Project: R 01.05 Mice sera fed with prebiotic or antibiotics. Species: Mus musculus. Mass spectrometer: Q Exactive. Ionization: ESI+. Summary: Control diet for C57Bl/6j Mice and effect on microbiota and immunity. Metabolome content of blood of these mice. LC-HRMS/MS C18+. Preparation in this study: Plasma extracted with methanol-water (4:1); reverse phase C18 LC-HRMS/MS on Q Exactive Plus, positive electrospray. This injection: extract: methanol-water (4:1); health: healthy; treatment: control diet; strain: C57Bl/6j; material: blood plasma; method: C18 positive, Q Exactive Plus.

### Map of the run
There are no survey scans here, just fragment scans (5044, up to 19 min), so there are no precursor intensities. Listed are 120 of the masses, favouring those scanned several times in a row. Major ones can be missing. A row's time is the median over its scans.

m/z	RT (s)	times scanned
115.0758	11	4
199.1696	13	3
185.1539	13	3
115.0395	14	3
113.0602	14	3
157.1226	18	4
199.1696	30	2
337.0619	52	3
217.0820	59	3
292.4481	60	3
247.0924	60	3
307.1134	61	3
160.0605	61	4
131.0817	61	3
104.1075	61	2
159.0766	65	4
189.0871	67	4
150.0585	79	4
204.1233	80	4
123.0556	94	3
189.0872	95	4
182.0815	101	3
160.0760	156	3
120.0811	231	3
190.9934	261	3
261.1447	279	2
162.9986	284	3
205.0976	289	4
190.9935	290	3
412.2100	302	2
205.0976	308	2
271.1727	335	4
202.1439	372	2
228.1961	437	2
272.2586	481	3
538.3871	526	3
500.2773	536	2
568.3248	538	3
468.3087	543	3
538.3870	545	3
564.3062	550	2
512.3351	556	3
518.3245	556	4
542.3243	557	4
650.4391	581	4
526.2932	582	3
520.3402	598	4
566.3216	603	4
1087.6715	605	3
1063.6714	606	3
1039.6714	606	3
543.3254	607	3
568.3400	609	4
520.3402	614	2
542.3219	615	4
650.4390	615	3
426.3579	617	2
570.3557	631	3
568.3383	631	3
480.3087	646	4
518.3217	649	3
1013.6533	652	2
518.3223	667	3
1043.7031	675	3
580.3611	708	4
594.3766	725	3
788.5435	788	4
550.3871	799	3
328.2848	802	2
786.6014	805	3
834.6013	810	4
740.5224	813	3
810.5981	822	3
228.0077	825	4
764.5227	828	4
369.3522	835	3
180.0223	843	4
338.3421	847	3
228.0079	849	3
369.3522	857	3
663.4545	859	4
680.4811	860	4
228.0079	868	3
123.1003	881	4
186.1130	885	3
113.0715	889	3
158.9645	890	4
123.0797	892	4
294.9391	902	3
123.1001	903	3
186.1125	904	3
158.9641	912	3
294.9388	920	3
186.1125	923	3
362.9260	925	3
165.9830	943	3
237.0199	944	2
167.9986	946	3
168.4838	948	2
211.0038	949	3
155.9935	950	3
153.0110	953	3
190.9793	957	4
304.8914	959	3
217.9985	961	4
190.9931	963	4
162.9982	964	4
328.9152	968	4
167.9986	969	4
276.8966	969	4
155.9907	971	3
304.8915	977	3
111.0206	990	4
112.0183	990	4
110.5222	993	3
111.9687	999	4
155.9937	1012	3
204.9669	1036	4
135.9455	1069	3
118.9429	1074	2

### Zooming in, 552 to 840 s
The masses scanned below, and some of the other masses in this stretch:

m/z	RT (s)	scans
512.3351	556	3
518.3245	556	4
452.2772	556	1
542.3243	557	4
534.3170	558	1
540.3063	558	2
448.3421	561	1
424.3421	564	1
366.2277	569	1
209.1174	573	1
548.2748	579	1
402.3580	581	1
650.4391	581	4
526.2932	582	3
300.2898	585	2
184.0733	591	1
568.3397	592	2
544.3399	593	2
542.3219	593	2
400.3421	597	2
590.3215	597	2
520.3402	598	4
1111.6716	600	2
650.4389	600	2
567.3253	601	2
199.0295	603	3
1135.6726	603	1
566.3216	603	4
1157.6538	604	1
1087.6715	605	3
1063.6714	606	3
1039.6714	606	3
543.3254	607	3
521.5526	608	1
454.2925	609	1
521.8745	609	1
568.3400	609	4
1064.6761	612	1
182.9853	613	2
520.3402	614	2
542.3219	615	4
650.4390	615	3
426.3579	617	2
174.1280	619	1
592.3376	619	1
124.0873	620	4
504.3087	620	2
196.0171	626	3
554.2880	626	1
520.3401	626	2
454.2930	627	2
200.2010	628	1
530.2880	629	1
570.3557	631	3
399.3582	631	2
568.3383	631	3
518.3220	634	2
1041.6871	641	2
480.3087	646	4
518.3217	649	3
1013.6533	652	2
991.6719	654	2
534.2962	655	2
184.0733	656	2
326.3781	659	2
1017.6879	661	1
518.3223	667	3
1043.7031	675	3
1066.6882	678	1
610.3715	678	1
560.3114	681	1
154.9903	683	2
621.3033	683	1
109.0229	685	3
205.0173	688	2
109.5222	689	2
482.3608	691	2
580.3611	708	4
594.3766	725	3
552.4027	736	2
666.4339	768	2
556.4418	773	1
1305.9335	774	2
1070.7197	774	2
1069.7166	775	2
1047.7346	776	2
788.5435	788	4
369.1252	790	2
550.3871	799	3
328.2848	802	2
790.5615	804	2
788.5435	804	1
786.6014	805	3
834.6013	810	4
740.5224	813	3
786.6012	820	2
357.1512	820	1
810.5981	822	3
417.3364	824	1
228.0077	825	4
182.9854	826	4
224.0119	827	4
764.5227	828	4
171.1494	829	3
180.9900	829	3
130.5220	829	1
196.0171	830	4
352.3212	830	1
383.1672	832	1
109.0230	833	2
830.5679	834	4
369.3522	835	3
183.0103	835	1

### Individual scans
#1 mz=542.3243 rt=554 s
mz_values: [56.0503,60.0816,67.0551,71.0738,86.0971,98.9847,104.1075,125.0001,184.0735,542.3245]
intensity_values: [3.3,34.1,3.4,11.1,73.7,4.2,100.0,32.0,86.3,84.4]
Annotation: Lipid: LPC 20:5 (C28H48NO7P, [M+H]+).
Peaks:
  60.0816 C3H10N+
  86.0971 C5H12N+
  98.9847 H4O4P+
  104.1075 C5H14NO+
  125.0001 C2H6O4P+
  184.0735 C5H15NO4P+
  542.3245 C28H49NO7P+ (precursor)

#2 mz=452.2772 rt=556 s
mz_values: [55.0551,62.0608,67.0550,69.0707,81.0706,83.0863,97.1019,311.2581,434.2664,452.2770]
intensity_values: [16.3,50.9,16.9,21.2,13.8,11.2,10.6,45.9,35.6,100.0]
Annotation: Lipid: LPE 16:1 (C21H42NO7P, [M+H]+). Double-bond position and branching are not determined.
Peaks:
  55.0551 C4H7+
  62.0608 C2H8NO+
  67.0550 C5H7+
  69.0707 C5H9+
  81.0706 C6H9+
  83.0863 C6H11+
  97.1019 C7H13+
  452.2770 C21H43NO7P+ (precursor)

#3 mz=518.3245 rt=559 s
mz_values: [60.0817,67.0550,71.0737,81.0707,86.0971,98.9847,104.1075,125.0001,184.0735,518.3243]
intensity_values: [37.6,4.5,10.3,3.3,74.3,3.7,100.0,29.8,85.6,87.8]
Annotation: LPC 18:3, C26H48NO7P, [M+H]+; lysophosphatidylcholine by its class-specific fragments.
Peaks:
  60.0817 C3H10N+
  67.0550 C5H7+
  86.0971 C5H12N+
  104.1075 C5H14NO+
  125.0001 C2H6O4P+
  184.0735 C5H15NO4P+
  518.3243 C26H49NO7P+ (precursor)

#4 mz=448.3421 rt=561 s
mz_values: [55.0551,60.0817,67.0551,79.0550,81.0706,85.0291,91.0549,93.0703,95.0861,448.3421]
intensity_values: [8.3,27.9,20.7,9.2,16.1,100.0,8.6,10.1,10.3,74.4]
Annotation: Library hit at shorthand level: CAR 20:4 | C27H45NO4 | [M+H]+. Class: acylcarnitine.
Peaks:
  55.0551 C4H7+
  60.0817 C3H10N+
  67.0551 C5H7+
  79.0550 C6H7+
  81.0706 C6H9+
  85.0291 C4H5O2+
  91.0549 C7H7+
  93.0703 C7H9+
  95.0861 C7H11+
  448.3421 C27H46NO4+ (precursor)

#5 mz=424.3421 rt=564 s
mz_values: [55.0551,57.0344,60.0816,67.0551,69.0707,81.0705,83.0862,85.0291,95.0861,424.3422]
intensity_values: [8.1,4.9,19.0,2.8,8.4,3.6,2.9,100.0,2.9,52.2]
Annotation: Ion formula C25H46NO4+; adduct and structure open. Estimated probability 1.00. Class: Fatty Acyls.
Peaks:
  55.0551 C4H7+
  57.0344 C3H5O+
  60.0816 C3H10N+
  69.0707 C5H9+
  85.0291 C4H5O2+
  424.3422 C25H46NO4+ (precursor)

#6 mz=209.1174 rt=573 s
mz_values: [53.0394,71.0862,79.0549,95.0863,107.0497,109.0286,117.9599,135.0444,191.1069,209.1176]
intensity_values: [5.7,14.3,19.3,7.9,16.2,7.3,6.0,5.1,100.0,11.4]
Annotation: Ion formula C12H17O3+; adduct and structure open. May be an in-source fragment. Estimated probability 1.00.
Peaks:
  53.0394 C4H5+ (loss of C8H12O3)
  71.0862 C5H11+ (loss of C7H6O3)
  79.0549 C6H7+ (loss of C6H10O3)
  95.0863 C7H11+ (loss of C5H6O3)
  107.0497 C7H7O+ (loss of C5H10O2)
  109.0286 C6H5O2+ (loss of C6H12O)
  135.0444 C8H7O2+ (loss of C4H10O)
  191.1069 C12H15O2+ (loss of H2O)
  209.1176 C12H17O3+ (precursor)

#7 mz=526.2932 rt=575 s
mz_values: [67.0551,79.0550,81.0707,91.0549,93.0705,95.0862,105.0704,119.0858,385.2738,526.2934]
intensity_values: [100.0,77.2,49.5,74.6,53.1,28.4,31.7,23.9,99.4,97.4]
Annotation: [M+H]+ of LPE 22:6, C27H44NO7P (rule-based lipid annotation). Double-bond position and branching are not determined.
Peaks:
  67.0551 C5H7+
  79.0550 C6H7+
  81.0707 C6H9+
  91.0549 C7H7+
  93.0705 C7H9+
  95.0862 C7H11+
  105.0704 C8H9+
  119.0858 C9H11+
  526.2934 C27H45NO7P+ (precursor)

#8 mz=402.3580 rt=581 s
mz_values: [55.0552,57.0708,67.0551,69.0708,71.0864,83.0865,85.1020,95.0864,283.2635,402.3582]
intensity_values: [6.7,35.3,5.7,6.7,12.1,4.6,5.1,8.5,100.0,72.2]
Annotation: Ion formula C23H48NO4+; adduct and structure open. Estimated probability 0.99.
Peaks:
  55.0552 C4H7+
  57.0708 C4H9+
  67.0551 C5H7+
  69.0708 C5H9+
  71.0864 C5H11+
  83.0865 C6H11+
  85.1020 C6H13+
  95.0864 C7H11+
  283.2635 C18H35O2+ (loss of C5H13NO2)
  402.3582 C23H48NO4+ (precursor)
Ranked candidates for C23H48NO4 [M]+:
  2-hexadecanoyloxyethyl-bis(2-hydroxyethyl)-methylazanium, CCCCCCCCCCCCCCCC(=O)OCC[N+](C)(CCO)CCO: 0.37
  not listed: 0.63

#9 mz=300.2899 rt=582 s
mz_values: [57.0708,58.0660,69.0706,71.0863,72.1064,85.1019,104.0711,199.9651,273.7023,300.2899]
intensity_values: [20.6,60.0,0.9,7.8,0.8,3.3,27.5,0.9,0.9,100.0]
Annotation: Ion formula C18H38NO2+; adduct and structure open. Estimated probability 1.00.
Peaks:
  57.0708 C4H9+
  58.0660 C3H8N+
  71.0863 C5H11+
  85.1019 C6H13+
  104.0711 C4H10NO2+ (loss of C14H28)
  300.2899 C18H38NO2+ (precursor)
Ranked candidates:
  laurcetium, CCCCCCCCCCCC[N+](C)(C)CC(=O)OCC as [M]+: 0.06
  carboxymethyl-dimethyl-tetradecylazanium, CCCCCCCCCCCCCC[N+](C)(C)CC(=O)O as [M+H]+: 0.04
  not listed: 0.90

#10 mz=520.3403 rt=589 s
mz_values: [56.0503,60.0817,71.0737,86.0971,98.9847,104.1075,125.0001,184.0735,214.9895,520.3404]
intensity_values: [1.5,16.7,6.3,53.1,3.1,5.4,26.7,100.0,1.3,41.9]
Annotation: Level 3: LPC 18:2 | C26H50NO7P | [M+H]+.
Peaks:
  60.0817 C3H10N+
  86.0971 C5H12N+
  104.1075 C5H14NO+
  125.0001 C2H6O4P+
  184.0735 C5H15NO4P+
  520.3404 C26H51NO7P+ (precursor)

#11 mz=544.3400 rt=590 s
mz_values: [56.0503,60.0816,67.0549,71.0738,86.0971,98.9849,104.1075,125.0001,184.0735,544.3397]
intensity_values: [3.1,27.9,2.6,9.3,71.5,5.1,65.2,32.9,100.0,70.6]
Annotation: lysophosphatidylcholine; LPC 20:4; C28H50NO7P; [M+H]+.
Peaks:
  60.0816 C3H10N+
  86.0971 C5H12N+
  98.9849 H4O4P+
  104.1075 C5H14NO+
  125.0001 C2H6O4P+
  184.0735 C5H15NO4P+
  544.3397 C28H51NO7P+ (precursor)

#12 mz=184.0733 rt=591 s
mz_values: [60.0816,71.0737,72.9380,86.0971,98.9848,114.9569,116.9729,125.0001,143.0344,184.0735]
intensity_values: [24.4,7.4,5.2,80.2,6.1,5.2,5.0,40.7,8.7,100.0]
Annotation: Ion formula C5H15NO4P+; adduct and structure open. Estimated probability 1.00. Class: Organonitrogen compounds. May be an in-source fragment.
Peaks:
  60.0816 C3H10N+ (loss of C2H5O4P)
  86.0971 C5H12N+ (loss of H3PO4)
  98.9848 H4O4P+ (loss of C5H11N)
  125.0001 C2H6O4P+ (loss of C3H9N)
  184.0735 C5H15NO4P+ (precursor)

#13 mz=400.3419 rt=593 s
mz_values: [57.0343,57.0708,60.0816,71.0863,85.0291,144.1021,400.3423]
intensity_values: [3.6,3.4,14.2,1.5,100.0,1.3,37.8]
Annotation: Ion formula C23H46NO4+; adduct and structure open. Estimated probability 1.00. Class: Fatty Acyls.
Peaks:
  60.0816 C3H10N+
  85.0291 C4H5O2+
  400.3423 C23H46NO4+ (precursor)

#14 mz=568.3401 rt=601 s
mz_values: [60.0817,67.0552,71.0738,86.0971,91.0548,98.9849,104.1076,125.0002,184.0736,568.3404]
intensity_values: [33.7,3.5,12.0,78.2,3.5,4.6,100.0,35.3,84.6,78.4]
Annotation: LPC 22:6, C30H50NO7P, [M+H]+; lysophosphatidylcholine by its class-specific fragments.
Peaks:
  60.0817 C3H10N+
  86.0971 C5H12N+
  98.9849 H4O4P+
  104.1076 C5H14NO+
  125.0002 C2H6O4P+
  184.0736 C5H15NO4P+
  568.3404 C30H51NO7P+ (precursor)

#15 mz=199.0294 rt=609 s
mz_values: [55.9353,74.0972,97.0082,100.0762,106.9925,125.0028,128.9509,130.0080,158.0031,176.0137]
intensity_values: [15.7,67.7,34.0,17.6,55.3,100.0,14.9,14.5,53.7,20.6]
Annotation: Formula: undetermined. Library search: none.

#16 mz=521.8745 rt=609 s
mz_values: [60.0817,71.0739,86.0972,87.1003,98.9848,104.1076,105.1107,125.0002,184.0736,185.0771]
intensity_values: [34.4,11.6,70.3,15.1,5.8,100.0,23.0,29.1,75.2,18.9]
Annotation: Formula: undetermined. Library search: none.

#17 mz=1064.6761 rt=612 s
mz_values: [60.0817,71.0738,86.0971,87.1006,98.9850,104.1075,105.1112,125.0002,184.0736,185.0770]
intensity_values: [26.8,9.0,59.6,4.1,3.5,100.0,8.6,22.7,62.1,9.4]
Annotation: Formula: undetermined. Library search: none.

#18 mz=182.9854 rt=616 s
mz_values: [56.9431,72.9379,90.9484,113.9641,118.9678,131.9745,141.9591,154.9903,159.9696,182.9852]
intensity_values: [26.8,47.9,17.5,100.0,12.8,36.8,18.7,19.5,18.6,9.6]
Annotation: Reads as inorganic or metal-containing ion. Estimated probability 0.80.

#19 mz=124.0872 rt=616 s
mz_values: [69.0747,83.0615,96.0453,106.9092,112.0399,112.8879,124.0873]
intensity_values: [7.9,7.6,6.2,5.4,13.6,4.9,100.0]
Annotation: Best ion formula, uncertain: C6H10N3+. A better scan would help confirm this.

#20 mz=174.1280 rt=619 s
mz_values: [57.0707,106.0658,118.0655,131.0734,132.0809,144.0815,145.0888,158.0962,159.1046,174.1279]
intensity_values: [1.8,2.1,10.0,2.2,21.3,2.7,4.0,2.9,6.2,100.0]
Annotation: Likely 2,2,4-Trimethyl-1,2-dihydroquinoline, CC1=CC(C)(C)Nc2ccccc21 (C12H15N, [M+H]+). Estimated probability 0.87.
Peaks:
  57.0707 C4H9+ (loss of C8H7N)
  106.0658 C7H8N+ (loss of C5H8)
  118.0655 C8H8N+ (loss of C4H8)
  131.0734 C9H9N+•
  132.0809 C9H10N+ (loss of C3H6)
  144.0815 C10H10N+ (loss of C2H6)
  145.0888 C10H11N+•
  158.0962 C11H12N+ (loss of CH4)
  159.1046 C11H13N+•
  174.1279 C12H16N+ (precursor)
Ranked candidates for C12H15N [M+H]+:
  2,2,4-Trimethyl-1,2-dihydroquinoline, CC1=CC(C)(C)Nc2ccccc21: 0.87
  not listed: 0.13

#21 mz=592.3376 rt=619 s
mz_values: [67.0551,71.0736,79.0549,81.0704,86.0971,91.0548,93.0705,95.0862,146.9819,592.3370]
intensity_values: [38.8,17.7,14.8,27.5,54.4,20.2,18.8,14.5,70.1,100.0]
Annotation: Likely formula C30H52NO7P ([M+Na]+, ion C30H52NNaO7P+). Estimated probability 0.84. Class: Glycerophospholipids. Another ion of the same compound would help confirm this.
Peaks:
  67.0551 C5H7+
  79.0549 C6H7+
  81.0704 C6H9+
  86.0971 C5H12N+
  91.0548 C7H7+
  93.0705 C7H9+
  95.0862 C7H11+
  146.9819 C2H5NaO4P+
  592.3370 C30H52NNaO7P+ (precursor)

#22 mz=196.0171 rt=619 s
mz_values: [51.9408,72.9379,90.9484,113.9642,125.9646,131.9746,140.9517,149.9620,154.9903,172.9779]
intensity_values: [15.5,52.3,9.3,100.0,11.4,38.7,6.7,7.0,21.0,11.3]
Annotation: Reads as inorganic or metal-containing ion. Estimated probability 0.80.

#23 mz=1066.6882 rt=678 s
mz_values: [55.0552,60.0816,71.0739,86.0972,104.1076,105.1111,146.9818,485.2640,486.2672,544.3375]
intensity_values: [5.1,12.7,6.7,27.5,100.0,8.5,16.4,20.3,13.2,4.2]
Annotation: Ion formula C52H104N2NaO14P2+; adduct and structure open. What was isolated is the M+1 isotope of that ion. Estimated probability 0.97.

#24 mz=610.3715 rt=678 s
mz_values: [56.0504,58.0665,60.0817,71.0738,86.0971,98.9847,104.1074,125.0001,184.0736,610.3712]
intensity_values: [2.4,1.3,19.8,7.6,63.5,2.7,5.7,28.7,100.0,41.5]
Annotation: Tentatively the lipid PC 21:1;O2 (C29H56NO10P, [M+H]+). Estimated probability 0.97.
Peaks:
  60.0817 C3H10N+
  86.0971 C5H12N+
  104.1074 C5H14NO+
  125.0001 C2H6O4P+
  184.0736 C5H15NO4P+
  610.3712 C29H57NO10P+ (precursor)

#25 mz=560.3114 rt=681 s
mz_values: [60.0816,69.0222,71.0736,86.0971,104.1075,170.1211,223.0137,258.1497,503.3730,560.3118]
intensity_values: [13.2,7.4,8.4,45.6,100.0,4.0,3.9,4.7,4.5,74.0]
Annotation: Probably LPC 18:1, C26H52NO7P, as [M+K]+. Estimated probability 0.86.
Peaks:
  60.0816 C3H10N+
  86.0971 C5H12N+
  104.1075 C5H14NO+
  258.1497 C16H20NO2+
  560.3118 C26H52KNO7P+ (precursor)

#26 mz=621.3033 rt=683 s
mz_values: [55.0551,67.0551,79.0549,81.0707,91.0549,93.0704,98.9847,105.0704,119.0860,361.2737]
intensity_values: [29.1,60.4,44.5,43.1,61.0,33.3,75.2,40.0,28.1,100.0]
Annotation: Formula: undetermined. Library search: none.

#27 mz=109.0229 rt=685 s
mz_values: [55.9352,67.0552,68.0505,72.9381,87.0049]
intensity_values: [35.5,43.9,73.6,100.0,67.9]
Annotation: Reads as inorganic or metal-containing ion. A better scan would help confirm this. Estimated probability 0.78.

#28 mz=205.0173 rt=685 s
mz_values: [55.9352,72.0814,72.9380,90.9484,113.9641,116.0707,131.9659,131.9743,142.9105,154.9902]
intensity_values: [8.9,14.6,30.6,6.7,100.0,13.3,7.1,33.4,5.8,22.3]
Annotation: Reads as inorganic or metal-containing ion. Estimated probability 0.80.

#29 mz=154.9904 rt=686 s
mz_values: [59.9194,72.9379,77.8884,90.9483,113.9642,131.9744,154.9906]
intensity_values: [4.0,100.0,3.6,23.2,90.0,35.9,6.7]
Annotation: Reads as inorganic or metal-containing ion. Estimated probability 0.80.

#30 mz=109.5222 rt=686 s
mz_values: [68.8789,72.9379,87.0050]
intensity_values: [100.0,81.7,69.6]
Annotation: Reads as inorganic or metal-containing ion. Estimated probability 0.80.

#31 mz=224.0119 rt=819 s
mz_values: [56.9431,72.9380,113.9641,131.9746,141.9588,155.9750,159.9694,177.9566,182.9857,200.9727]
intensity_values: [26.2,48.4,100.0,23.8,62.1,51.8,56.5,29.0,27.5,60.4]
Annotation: Reads as inorganic or metal-containing ion. Estimated probability 0.80.

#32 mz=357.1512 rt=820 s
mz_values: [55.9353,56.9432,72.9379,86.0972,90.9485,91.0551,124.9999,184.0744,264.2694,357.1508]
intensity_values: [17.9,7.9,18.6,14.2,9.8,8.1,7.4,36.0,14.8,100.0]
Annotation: Formula: undetermined. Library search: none.

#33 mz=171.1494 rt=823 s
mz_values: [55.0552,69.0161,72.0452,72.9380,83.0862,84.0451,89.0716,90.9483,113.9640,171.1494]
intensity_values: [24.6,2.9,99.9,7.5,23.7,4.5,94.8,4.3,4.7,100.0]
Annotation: Tentatively 3-Cyclohexyl-1,1-dimethylurea, CN(C)C(=O)NC1CCCCC1 (C9H18N2O, [M+H]+). Estimated probability 0.54.
Peaks:
  55.0552 C4H7+ (loss of C5H12N2O)
  72.0452 C3H6NO+ (loss of C6H13N)
  83.0862 C6H11+ (loss of C3H8N2O)
  84.0451 C4H6NO+ (loss of C5H13N)
  89.0716 C3H9N2O+ (loss of C6H10)
  171.1494 C9H19N2O+ (precursor)
Ranked candidates for C9H18N2O [M+H]+:
  3-Cyclohexyl-1,1-dimethylurea, CN(C)C(=O)NC1CCCCC1: 0.54
  not listed: 0.46

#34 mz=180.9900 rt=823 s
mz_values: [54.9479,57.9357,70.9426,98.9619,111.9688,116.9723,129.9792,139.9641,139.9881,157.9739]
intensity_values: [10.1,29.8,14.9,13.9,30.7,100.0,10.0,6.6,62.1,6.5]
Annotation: Reads as inorganic or metal-containing ion. Estimated probability 0.80.

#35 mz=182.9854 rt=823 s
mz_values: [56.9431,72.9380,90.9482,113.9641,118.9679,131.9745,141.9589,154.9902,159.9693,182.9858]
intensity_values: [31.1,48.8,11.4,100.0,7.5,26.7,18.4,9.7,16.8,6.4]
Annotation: Reads as inorganic or metal-containing ion. Estimated probability 0.80.

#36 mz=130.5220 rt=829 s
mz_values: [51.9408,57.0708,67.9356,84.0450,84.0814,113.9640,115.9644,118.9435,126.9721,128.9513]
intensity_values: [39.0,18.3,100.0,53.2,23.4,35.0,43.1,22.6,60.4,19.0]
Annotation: Reads as inorganic or metal-containing ion. Estimated probability 0.80.

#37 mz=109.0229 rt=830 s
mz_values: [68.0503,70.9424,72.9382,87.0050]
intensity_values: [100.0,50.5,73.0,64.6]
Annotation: Reads as inorganic or metal-containing ion. A better scan would help confirm this. Estimated probability 0.78.

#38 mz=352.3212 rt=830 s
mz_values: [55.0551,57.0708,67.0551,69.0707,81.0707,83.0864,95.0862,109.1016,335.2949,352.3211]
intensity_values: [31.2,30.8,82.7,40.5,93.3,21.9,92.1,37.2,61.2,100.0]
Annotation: Likely formula C22H38O2 ([M+NH4]+, ion C22H42NO2+). Estimated probability 0.90.
Peaks:
  55.0551 C4H7+
  57.0708 C4H9+
  67.0551 C5H7+
  69.0707 C5H9+
  81.0707 C6H9+
  83.0864 C6H11+
  95.0862 C7H11+
  109.1016 C8H13+
  335.2949 C22H39O2+ (loss of NH3)
  352.3211 C22H42NO2+ (precursor)

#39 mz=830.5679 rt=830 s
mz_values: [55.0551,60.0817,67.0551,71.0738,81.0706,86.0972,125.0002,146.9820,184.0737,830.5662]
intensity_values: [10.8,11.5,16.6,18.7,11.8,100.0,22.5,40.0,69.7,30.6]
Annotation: Likely formula C46H82NO8P ([M+Na]+, ion C46H82NNaO8P+). Estimated probability 0.89. Class: Glycerophospholipids.
Peaks:
  55.0551 C4H7+
  60.0817 C3H10N+
  67.0551 C5H7+
  81.0706 C6H9+
  86.0972 C5H12N+
  146.9820 C2H5NaO4P+
  830.5662 C46H82NNaO8P+ (precursor)

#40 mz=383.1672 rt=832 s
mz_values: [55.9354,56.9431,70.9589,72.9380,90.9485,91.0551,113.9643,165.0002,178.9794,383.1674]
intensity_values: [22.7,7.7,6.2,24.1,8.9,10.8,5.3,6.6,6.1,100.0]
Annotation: Formula: undetermined. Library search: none.

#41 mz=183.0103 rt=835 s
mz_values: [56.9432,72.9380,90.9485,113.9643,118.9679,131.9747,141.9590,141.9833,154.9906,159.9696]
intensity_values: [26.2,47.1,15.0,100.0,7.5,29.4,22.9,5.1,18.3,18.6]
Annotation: Reads as inorganic or metal-containing ion. Estimated probability 0.80.

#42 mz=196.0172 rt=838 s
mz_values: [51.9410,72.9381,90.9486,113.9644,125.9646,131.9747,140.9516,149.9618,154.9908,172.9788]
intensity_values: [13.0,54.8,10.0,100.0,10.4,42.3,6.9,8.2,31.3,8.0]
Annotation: Reads as inorganic or metal-containing ion. Estimated probability 0.80.

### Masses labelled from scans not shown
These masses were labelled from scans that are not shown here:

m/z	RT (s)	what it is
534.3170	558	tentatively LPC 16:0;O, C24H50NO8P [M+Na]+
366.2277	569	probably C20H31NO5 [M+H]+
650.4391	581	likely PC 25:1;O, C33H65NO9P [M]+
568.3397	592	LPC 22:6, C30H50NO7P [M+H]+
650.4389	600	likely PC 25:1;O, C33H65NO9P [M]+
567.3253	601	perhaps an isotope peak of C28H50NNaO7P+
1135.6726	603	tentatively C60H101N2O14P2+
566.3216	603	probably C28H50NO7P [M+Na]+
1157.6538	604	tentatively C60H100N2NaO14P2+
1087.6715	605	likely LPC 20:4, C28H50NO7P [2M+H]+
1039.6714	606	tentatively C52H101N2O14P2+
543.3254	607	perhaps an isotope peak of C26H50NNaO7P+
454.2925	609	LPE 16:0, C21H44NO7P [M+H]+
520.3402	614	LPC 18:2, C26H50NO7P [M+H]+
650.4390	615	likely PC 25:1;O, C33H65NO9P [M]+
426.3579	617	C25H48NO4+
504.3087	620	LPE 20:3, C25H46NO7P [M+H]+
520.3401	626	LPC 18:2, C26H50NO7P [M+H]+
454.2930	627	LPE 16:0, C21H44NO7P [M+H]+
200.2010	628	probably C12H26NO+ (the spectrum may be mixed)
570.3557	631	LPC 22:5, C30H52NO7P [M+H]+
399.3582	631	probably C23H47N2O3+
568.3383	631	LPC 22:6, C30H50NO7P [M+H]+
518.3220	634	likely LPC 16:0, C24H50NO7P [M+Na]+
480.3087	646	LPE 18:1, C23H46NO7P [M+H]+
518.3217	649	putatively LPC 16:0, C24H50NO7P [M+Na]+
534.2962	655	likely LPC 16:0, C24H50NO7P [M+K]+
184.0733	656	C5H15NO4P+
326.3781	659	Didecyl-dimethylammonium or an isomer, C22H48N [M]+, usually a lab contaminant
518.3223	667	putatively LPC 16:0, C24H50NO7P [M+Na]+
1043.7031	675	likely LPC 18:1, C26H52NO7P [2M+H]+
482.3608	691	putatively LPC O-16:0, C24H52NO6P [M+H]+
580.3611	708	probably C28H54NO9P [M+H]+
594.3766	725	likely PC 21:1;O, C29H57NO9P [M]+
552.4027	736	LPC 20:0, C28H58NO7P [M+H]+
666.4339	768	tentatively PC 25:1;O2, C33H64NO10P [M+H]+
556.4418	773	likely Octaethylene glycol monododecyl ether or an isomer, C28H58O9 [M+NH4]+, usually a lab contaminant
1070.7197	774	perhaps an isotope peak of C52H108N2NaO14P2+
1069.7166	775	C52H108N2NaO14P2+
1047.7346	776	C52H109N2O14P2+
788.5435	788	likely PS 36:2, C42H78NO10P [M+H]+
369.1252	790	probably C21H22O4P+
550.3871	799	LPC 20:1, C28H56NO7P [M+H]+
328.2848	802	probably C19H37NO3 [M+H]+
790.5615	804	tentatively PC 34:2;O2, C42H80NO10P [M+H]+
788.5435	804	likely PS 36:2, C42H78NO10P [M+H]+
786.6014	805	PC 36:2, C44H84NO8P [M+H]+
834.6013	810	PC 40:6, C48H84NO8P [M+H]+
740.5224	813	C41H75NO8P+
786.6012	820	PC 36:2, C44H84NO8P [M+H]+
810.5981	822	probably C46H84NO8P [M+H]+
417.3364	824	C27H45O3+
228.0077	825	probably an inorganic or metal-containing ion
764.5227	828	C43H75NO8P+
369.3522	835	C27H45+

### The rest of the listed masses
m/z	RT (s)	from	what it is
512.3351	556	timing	probably [M+H]+ of the molecule that gives 534.3170 (tentatively LPC 16:0;O)
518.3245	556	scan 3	LPC 18:3, C26H48NO7P [M+H]+
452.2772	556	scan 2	LPE 16:1, C21H42NO7P [M+H]+
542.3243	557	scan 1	LPC 20:5, C28H48NO7P [M+H]+
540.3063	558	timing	probably [M+Na]+ of the molecule that gives 518.3245 (LPC 18:3)
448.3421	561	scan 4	putatively CAR 20:4, C27H45NO4 [M+H]+
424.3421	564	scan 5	C25H46NO4+
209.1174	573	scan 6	C12H17O3+
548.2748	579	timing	probably [M+Na]+ of the molecule that gives 526.2932 (LPE 22:6)
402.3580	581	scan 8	C23H48NO4+
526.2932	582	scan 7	LPE 22:6, C27H44NO7P [M+H]+
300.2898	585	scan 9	C18H38NO2+
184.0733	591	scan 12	C5H15NO4P+
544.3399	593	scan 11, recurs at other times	LPC 20:4, C28H50NO7P [M+H]+ (perhaps background, or a peak's tail)
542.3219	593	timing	probably [M+Na]+ of the molecule that gives 520.3402 (LPC 18:2)
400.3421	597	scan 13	C23H46NO4+
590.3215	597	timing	probably [M+Na]+ of the molecule that gives 568.3397 (LPC 22:6)
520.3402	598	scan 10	LPC 18:2, C26H50NO7P [M+H]+
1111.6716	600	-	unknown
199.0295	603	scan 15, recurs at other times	unknown (perhaps background, or a peak's tail)
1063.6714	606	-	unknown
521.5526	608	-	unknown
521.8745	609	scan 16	unknown
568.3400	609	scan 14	LPC 22:6, C30H50NO7P [M+H]+
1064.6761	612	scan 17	unknown
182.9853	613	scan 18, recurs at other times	probably an inorganic or metal-containing ion (perhaps background, or a peak's tail)
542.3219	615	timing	probably [M+Na]+ of the molecule that gives 520.3402 (LPC 18:2)
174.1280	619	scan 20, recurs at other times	likely 2,2,4-Trimethyl-1,2-dihydroquinoline, C12H15N [M+H]+, usually a lab contaminant (perhaps background, or a peak's tail)
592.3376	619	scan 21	probably C30H52NO7P [M+Na]+
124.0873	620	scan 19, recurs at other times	tentatively C6H10N3+ (perhaps background, or a peak's tail)
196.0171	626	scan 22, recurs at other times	probably an inorganic or metal-containing ion (perhaps background, or a peak's tail)
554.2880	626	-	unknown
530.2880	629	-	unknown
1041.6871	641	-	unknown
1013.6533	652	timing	probably [2M+Na]+ of the molecule that gives 518.3217 (putatively LPC 16:0)
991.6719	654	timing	probably [2M+H]+ of the molecule that gives 518.3217 (putatively LPC 16:0)
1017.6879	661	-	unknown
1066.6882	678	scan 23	perhaps an isotope peak of C52H104N2NaO14P2+
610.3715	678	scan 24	tentatively PC 21:1;O2, C29H56NO10P [M+H]+
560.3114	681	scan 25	likely LPC 18:1, C26H52NO7P [M+K]+
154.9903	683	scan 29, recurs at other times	probably an inorganic or metal-containing ion (perhaps background, or a peak's tail)
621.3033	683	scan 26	unknown
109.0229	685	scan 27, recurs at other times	probably an inorganic or metal-containing ion (perhaps background, or a peak's tail)
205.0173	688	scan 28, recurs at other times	probably an inorganic or metal-containing ion (perhaps background, or a peak's tail)
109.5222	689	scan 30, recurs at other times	probably an inorganic or metal-containing ion (perhaps background, or a peak's tail)
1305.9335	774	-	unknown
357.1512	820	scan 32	unknown
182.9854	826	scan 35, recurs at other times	probably an inorganic or metal-containing ion (perhaps background, or a peak's tail)
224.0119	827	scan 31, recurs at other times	probably an inorganic or metal-containing ion (perhaps background, or a peak's tail)
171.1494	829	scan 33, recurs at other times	tentatively 3-Cyclohexyl-1,1-dimethylurea, C9H18N2O [M+H]+ (perhaps background, or a peak's tail)
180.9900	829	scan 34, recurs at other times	probably an inorganic or metal-containing ion (perhaps background, or a peak's tail)
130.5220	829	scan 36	probably an inorganic or metal-containing ion
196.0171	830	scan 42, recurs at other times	probably an inorganic or metal-containing ion (perhaps background, or a peak's tail)
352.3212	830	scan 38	probably C22H38O2 [M+NH4]+
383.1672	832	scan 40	unknown
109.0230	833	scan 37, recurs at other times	probably an inorganic or metal-containing ion (perhaps background, or a peak's tail)
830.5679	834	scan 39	probably C46H82NO8P [M+Na]+
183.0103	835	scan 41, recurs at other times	probably an inorganic or metal-containing ion (perhaps background, or a peak's tail)

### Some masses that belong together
- At 556 s, 2 masses probably come from one molecule, LPC 18:3 (C26H48NO7P): 518.3245 [M+H]+ and 540.3063 [M+Na]+.
- At 558 s, 2 masses probably come from one molecule, tentatively LPC 16:0;O (C24H50NO8P): 534.3170 [M+Na]+ and 512.3351 [M+H]+.
- At 582 s, 2 masses probably come from one molecule, LPE 22:6 (C27H44NO7P): 526.2932 [M+H]+ and 548.2748 [M+Na]+.
- At 592 s, 2 masses probably come from one molecule, LPC 22:6 (C30H50NO7P): 568.3397 [M+H]+ and 590.3215 [M+Na]+.
- At 598 s, 2 masses probably come from one molecule, LPC 18:2 (C26H50NO7P): 520.3402 [M+H]+ and 542.3219 [M+Na]+.
- At 614 s, 2 masses probably come from one molecule, LPC 18:2 (C26H50NO7P): 520.3402 [M+H]+ and 542.3219 [M+Na]+.
- At 649 s, 3 masses probably come from one molecule, putatively LPC 16:0 (C24H50NO7P): 518.3217 [M+Na]+, 991.6719 [2M+H]+ and 1013.6533 [2M+Na]+.